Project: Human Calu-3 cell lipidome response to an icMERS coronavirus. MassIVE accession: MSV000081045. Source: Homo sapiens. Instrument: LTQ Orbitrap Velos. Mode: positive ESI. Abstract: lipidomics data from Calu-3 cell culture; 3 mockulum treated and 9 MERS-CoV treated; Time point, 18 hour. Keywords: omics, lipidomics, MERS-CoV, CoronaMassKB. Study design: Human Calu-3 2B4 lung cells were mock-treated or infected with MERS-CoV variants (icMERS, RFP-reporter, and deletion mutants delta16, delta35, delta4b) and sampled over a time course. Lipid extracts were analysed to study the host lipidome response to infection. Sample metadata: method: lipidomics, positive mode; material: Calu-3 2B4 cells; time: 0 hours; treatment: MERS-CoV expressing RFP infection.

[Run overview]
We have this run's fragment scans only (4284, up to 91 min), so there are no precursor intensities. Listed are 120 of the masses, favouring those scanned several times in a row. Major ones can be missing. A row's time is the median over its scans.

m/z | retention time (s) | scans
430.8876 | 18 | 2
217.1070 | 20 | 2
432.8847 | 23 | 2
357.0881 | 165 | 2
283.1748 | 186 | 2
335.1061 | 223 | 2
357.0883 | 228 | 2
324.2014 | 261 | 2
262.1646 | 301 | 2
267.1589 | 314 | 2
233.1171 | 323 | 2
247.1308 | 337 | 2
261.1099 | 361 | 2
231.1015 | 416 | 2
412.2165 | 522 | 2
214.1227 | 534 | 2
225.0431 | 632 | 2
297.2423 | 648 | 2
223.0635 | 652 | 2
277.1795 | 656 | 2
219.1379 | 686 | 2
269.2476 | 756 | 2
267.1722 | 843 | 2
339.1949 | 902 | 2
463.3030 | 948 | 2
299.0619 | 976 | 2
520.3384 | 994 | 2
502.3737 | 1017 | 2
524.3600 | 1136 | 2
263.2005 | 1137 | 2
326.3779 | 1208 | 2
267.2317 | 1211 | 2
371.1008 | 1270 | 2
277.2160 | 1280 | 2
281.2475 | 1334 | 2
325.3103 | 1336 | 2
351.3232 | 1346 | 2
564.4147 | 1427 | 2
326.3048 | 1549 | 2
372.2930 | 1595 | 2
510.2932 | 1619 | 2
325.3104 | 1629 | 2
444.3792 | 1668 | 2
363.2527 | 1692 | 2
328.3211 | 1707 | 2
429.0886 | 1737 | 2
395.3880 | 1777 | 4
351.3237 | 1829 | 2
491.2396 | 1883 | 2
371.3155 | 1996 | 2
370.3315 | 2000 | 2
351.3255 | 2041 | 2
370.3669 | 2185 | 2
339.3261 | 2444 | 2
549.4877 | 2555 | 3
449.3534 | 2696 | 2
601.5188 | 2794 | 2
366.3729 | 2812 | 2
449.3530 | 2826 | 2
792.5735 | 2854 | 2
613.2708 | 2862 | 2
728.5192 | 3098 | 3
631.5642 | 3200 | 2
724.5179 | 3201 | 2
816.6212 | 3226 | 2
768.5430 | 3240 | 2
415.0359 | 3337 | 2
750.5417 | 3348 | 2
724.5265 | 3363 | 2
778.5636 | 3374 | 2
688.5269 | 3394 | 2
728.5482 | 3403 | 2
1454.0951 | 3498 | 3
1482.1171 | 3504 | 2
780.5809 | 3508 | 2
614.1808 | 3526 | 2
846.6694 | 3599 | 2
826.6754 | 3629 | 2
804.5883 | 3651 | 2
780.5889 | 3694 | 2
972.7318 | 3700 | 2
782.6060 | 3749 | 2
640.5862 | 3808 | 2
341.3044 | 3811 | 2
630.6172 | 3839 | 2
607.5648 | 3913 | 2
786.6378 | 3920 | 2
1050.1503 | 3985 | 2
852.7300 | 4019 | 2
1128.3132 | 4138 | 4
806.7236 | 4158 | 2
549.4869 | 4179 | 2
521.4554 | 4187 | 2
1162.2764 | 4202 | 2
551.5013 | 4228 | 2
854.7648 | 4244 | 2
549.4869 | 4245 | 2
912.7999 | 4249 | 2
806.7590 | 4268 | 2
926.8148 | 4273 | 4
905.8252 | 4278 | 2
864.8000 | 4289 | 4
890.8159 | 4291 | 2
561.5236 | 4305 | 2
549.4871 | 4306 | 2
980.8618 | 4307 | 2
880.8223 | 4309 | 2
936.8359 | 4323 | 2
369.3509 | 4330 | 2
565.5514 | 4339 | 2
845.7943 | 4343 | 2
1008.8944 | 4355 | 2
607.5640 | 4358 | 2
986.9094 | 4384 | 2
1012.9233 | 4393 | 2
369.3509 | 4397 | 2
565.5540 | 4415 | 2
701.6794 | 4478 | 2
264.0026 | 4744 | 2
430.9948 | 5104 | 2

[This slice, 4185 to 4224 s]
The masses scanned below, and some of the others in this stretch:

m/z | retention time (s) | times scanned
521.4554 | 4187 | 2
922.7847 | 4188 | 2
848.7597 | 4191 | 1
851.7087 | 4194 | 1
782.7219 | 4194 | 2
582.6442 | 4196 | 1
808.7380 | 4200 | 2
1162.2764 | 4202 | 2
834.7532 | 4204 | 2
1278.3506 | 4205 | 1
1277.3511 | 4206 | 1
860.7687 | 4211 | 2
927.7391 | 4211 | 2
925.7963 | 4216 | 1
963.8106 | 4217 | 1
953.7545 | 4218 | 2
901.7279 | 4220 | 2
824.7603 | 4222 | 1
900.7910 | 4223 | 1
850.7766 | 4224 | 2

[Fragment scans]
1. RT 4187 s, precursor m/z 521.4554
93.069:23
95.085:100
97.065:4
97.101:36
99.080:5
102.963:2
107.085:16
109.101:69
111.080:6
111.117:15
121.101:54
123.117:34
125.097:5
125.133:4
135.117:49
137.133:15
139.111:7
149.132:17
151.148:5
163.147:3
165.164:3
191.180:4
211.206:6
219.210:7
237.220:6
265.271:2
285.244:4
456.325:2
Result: Ion formula C33H61O4+; adduct and structure open. Estimated probability 1.00. Class: Glycerolipids.
Peaks: m/z 93.069 C7H9+; m/z 95.085 C7H11+; m/z 97.101 C7H13+; m/z 99.080 C6H11O+; m/z 107.085 C8H11+; m/z 109.101 C8H13+; m/z 111.080 C7H11O+; m/z 111.117 C8H15+; m/z 121.101 C9H13+; m/z 123.117 C9H15+; m/z 125.097 C8H13O+; m/z 135.117 C10H15+; m/z 137.133 C10H17+; m/z 139.111 C9H15O+; m/z 149.132 C11H17+; m/z 151.148 C11H19+; m/z 191.180 C14H23+; m/z 211.206 C14H27O+; m/z 219.210 C16H27+; m/z 237.220 C16H29O+

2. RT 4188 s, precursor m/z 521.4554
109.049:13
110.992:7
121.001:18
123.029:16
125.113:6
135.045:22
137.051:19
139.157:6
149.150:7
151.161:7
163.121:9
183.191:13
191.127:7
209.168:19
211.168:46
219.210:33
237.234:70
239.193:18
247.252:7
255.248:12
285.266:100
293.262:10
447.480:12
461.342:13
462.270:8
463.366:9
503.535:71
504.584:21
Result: Ion formula C33H61O4+; adduct and structure open. This scan alone may not settle the call.

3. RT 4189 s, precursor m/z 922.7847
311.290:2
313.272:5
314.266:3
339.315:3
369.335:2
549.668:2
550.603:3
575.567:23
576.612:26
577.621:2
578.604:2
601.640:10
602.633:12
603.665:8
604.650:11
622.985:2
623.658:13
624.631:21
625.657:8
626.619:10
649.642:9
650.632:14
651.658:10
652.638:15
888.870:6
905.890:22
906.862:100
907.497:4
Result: Ion formula probably C59H104NO6+.

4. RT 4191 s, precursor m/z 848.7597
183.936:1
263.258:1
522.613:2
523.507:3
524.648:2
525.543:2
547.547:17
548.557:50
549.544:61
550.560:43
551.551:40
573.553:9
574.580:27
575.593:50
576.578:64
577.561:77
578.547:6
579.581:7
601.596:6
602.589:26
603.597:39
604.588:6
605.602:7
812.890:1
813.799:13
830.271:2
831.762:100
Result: Ion formula probably C53H100NO6+. What was isolated is the M+2 isotope of that ion.

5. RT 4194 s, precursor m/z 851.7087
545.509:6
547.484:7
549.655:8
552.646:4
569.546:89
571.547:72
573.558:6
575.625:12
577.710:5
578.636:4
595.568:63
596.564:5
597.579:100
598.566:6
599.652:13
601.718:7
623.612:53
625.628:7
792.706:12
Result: Ion formula C53H96NaO6+; adduct and structure open. This scan alone may not settle the call.

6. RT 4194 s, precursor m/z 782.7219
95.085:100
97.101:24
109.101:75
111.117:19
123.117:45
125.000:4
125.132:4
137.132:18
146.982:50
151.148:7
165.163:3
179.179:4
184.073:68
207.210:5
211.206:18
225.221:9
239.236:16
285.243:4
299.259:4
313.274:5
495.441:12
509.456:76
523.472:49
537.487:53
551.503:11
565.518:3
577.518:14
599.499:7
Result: Lipid: TG 45:0 (C48H92O6, [M+NH4]+). Sum composition; the individual chains are not resolved.
Peaks: m/z 95.085 C7H11+; m/z 97.101 C7H13+; m/z 109.101 C8H13+; m/z 111.117 C8H15+; m/z 123.117 C9H15+; m/z 125.132 C9H17+; m/z 137.132 C10H17+; m/z 151.148 C11H19+; m/z 207.210 C15H27+; m/z 211.206 C14H27O+; m/z 225.221 C15H29O+; m/z 239.236 C16H31O+; m/z 285.243 C17H33O3+; m/z 313.274 C19H37O3+; m/z 495.441 C31H59O4+; m/z 509.456 C32H61O4+; m/z 523.472 C33H63O4+; m/z 537.487 C34H65O4+; m/z 551.503 C35H67O4+

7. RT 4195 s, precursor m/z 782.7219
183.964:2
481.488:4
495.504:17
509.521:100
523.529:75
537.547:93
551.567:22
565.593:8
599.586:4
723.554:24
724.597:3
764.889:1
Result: Ion formula probably C48H96NO6+. This scan alone may not settle the call.

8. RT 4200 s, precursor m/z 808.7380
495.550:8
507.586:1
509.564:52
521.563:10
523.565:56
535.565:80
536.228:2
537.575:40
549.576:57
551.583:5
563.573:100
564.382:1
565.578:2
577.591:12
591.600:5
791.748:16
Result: Ion formula probably C50H98NO6+.

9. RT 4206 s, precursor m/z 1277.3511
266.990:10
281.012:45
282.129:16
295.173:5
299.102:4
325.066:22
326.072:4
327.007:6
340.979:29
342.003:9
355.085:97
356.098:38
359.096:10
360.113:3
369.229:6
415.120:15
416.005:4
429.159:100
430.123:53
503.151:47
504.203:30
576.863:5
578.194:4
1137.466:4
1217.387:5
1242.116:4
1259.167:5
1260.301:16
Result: Likely siloxane background ion. This scan alone may not settle the call. Estimated probability 0.93.

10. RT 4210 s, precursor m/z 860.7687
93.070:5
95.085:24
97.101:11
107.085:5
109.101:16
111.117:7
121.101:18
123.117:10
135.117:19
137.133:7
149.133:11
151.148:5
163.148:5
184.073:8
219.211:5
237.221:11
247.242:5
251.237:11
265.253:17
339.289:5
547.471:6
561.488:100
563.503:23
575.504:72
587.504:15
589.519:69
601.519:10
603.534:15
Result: Lipid: TG 51:3 (C54H98O6, [M+NH4]+).
Peaks: m/z 93.070 C7H9+; m/z 95.085 C7H11+; m/z 97.101 C7H13+; m/z 107.085 C8H11+; m/z 109.101 C8H13+; m/z 111.117 C8H15+; m/z 121.101 C9H13+; m/z 123.117 C9H15+; m/z 135.117 C10H15+; m/z 137.133 C10H17+; m/z 149.133 C11H17+; m/z 151.148 C11H19+; m/z 163.148 C12H19+; m/z 219.211 C16H27+; m/z 237.221 C16H29O+; m/z 247.242 C18H31+; m/z 251.237 C17H31O+; m/z 265.253 C18H33O+; m/z 339.289 C21H39O3+; m/z 547.471 C35H63O4+; m/z 561.488 C36H65O4+; m/z 563.503 C36H67O4+; m/z 575.504 C37H67O4+; m/z 587.504 C38H67O4+; m/z 589.519 C38H69O4+; m/z 601.519 C39H69O4+; m/z 603.534 C39H71O4+

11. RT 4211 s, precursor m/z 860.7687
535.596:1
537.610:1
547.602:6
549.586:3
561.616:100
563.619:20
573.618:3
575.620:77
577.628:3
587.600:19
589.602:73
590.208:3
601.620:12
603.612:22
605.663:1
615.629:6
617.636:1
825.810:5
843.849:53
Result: Ion formula probably C54H102NO6+.

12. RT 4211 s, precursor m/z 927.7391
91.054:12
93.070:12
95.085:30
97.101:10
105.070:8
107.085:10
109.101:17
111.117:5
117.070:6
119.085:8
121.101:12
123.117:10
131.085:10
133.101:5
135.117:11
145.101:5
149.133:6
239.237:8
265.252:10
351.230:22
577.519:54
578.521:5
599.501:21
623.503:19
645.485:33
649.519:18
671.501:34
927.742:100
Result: Ion formula probably C59H100NaO6+.
Peaks: m/z 91.054 C7H7+; m/z 93.070 C7H9+; m/z 95.085 C7H11+; m/z 97.101 C7H13+; m/z 105.070 C8H9+; m/z 107.085 C8H11+; m/z 109.101 C8H13+; m/z 111.117 C8H15+; m/z 117.070 C9H9+; m/z 119.085 C9H11+; m/z 121.101 C9H13+; m/z 123.117 C9H15+; m/z 131.085 C10H11+; m/z 133.101 C10H13+; m/z 135.117 C10H15+; m/z 145.101 C11H13+; m/z 149.133 C11H17+; m/z 239.237 C16H31O+; m/z 265.252 C18H33O+; m/z 351.230 C22H32NaO2+; m/z 671.501 C43H68NaO4+; m/z 927.742 precursor

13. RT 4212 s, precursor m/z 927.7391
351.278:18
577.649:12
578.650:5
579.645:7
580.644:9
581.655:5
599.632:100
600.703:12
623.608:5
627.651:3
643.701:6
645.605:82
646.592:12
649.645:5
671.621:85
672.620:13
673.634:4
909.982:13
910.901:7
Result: Ion formula C59H100NaO6+; adduct and structure open. This scan alone may not settle the call. Estimated probability 0.96.
Peaks: m/z 579.645 C40H83O+; m/z 623.608 C42H80NaO+; m/z 645.605 C39H81O6+; m/z 646.592 C42H78O4+•; m/z 671.621 C41H83O6+

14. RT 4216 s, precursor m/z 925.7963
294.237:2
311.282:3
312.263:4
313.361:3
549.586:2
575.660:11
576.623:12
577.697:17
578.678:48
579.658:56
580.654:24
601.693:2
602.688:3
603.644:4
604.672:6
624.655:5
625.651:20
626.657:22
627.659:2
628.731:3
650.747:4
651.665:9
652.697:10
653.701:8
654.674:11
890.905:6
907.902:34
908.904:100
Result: Ion formula probably C58H105N2O6+. Another ion of the same compound would help confirm this.

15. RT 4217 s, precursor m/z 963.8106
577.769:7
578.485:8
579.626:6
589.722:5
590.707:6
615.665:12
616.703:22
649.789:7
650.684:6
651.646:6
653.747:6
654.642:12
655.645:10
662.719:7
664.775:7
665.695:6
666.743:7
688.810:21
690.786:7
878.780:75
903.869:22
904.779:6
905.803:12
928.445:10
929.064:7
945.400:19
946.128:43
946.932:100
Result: Ion formula probably C61H107N2O6+. Another ion of the same compound would help confirm this.

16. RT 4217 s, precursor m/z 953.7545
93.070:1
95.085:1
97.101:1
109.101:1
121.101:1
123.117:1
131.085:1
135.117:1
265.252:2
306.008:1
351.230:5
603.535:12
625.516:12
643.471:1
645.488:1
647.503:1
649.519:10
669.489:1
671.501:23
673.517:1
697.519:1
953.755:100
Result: Ion formula probably C61H102NaO6+.
Peaks: m/z 95.085 C7H11+; m/z 109.101 C8H13+; m/z 121.101 C9H13+; m/z 265.252 C18H33O+; m/z 351.230 C22H32NaO2+; m/z 953.755 precursor

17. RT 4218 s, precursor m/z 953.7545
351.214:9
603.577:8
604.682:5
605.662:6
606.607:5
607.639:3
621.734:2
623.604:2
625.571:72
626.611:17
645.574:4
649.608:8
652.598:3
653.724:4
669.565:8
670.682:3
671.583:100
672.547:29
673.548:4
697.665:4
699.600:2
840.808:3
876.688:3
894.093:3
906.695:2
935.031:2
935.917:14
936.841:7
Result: Ion formula C61H102NaO6+; adduct and structure open. This scan alone may not settle the call.

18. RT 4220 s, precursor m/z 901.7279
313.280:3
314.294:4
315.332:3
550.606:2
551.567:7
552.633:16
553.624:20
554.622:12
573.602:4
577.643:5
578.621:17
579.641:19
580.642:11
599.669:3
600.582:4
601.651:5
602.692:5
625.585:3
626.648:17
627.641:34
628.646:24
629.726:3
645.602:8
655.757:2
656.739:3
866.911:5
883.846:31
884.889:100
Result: Ion formula probably C57H98NaO6+. Another ion of the same compound would help confirm this.

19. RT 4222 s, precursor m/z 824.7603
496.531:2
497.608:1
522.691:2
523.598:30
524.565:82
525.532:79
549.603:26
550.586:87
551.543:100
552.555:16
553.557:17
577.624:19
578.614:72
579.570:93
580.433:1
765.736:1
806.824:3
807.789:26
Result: Ion formula probably C51H100NO6+. What was isolated is the M+2 isotope of that ion.

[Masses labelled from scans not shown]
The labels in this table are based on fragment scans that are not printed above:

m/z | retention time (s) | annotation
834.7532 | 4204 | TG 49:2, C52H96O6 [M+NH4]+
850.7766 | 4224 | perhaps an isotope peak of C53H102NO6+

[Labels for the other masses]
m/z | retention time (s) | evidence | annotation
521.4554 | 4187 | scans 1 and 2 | C33H61O4+
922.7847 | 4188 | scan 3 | tentatively C59H104NO6+
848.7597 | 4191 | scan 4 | perhaps an isotope peak of C53H100NO6+
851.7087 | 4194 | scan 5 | probably C53H96NaO6+
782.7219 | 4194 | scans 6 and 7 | TG 45:0, C48H92O6 [M+NH4]+
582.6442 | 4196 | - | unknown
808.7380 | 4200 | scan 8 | tentatively C50H98NO6+
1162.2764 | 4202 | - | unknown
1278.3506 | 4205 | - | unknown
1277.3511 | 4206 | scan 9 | probably a siloxane background ion
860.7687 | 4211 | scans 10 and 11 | TG 51:3, C54H98O6 [M+NH4]+
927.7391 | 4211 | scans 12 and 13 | tentatively C59H100NaO6+
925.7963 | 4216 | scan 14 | tentatively C58H105N2O6+
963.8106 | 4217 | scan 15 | tentatively C61H107N2O6+
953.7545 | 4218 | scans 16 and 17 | tentatively C61H102NaO6+
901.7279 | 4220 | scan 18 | tentatively C57H98NaO6+
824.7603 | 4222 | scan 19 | perhaps an isotope peak of C51H100NO6+
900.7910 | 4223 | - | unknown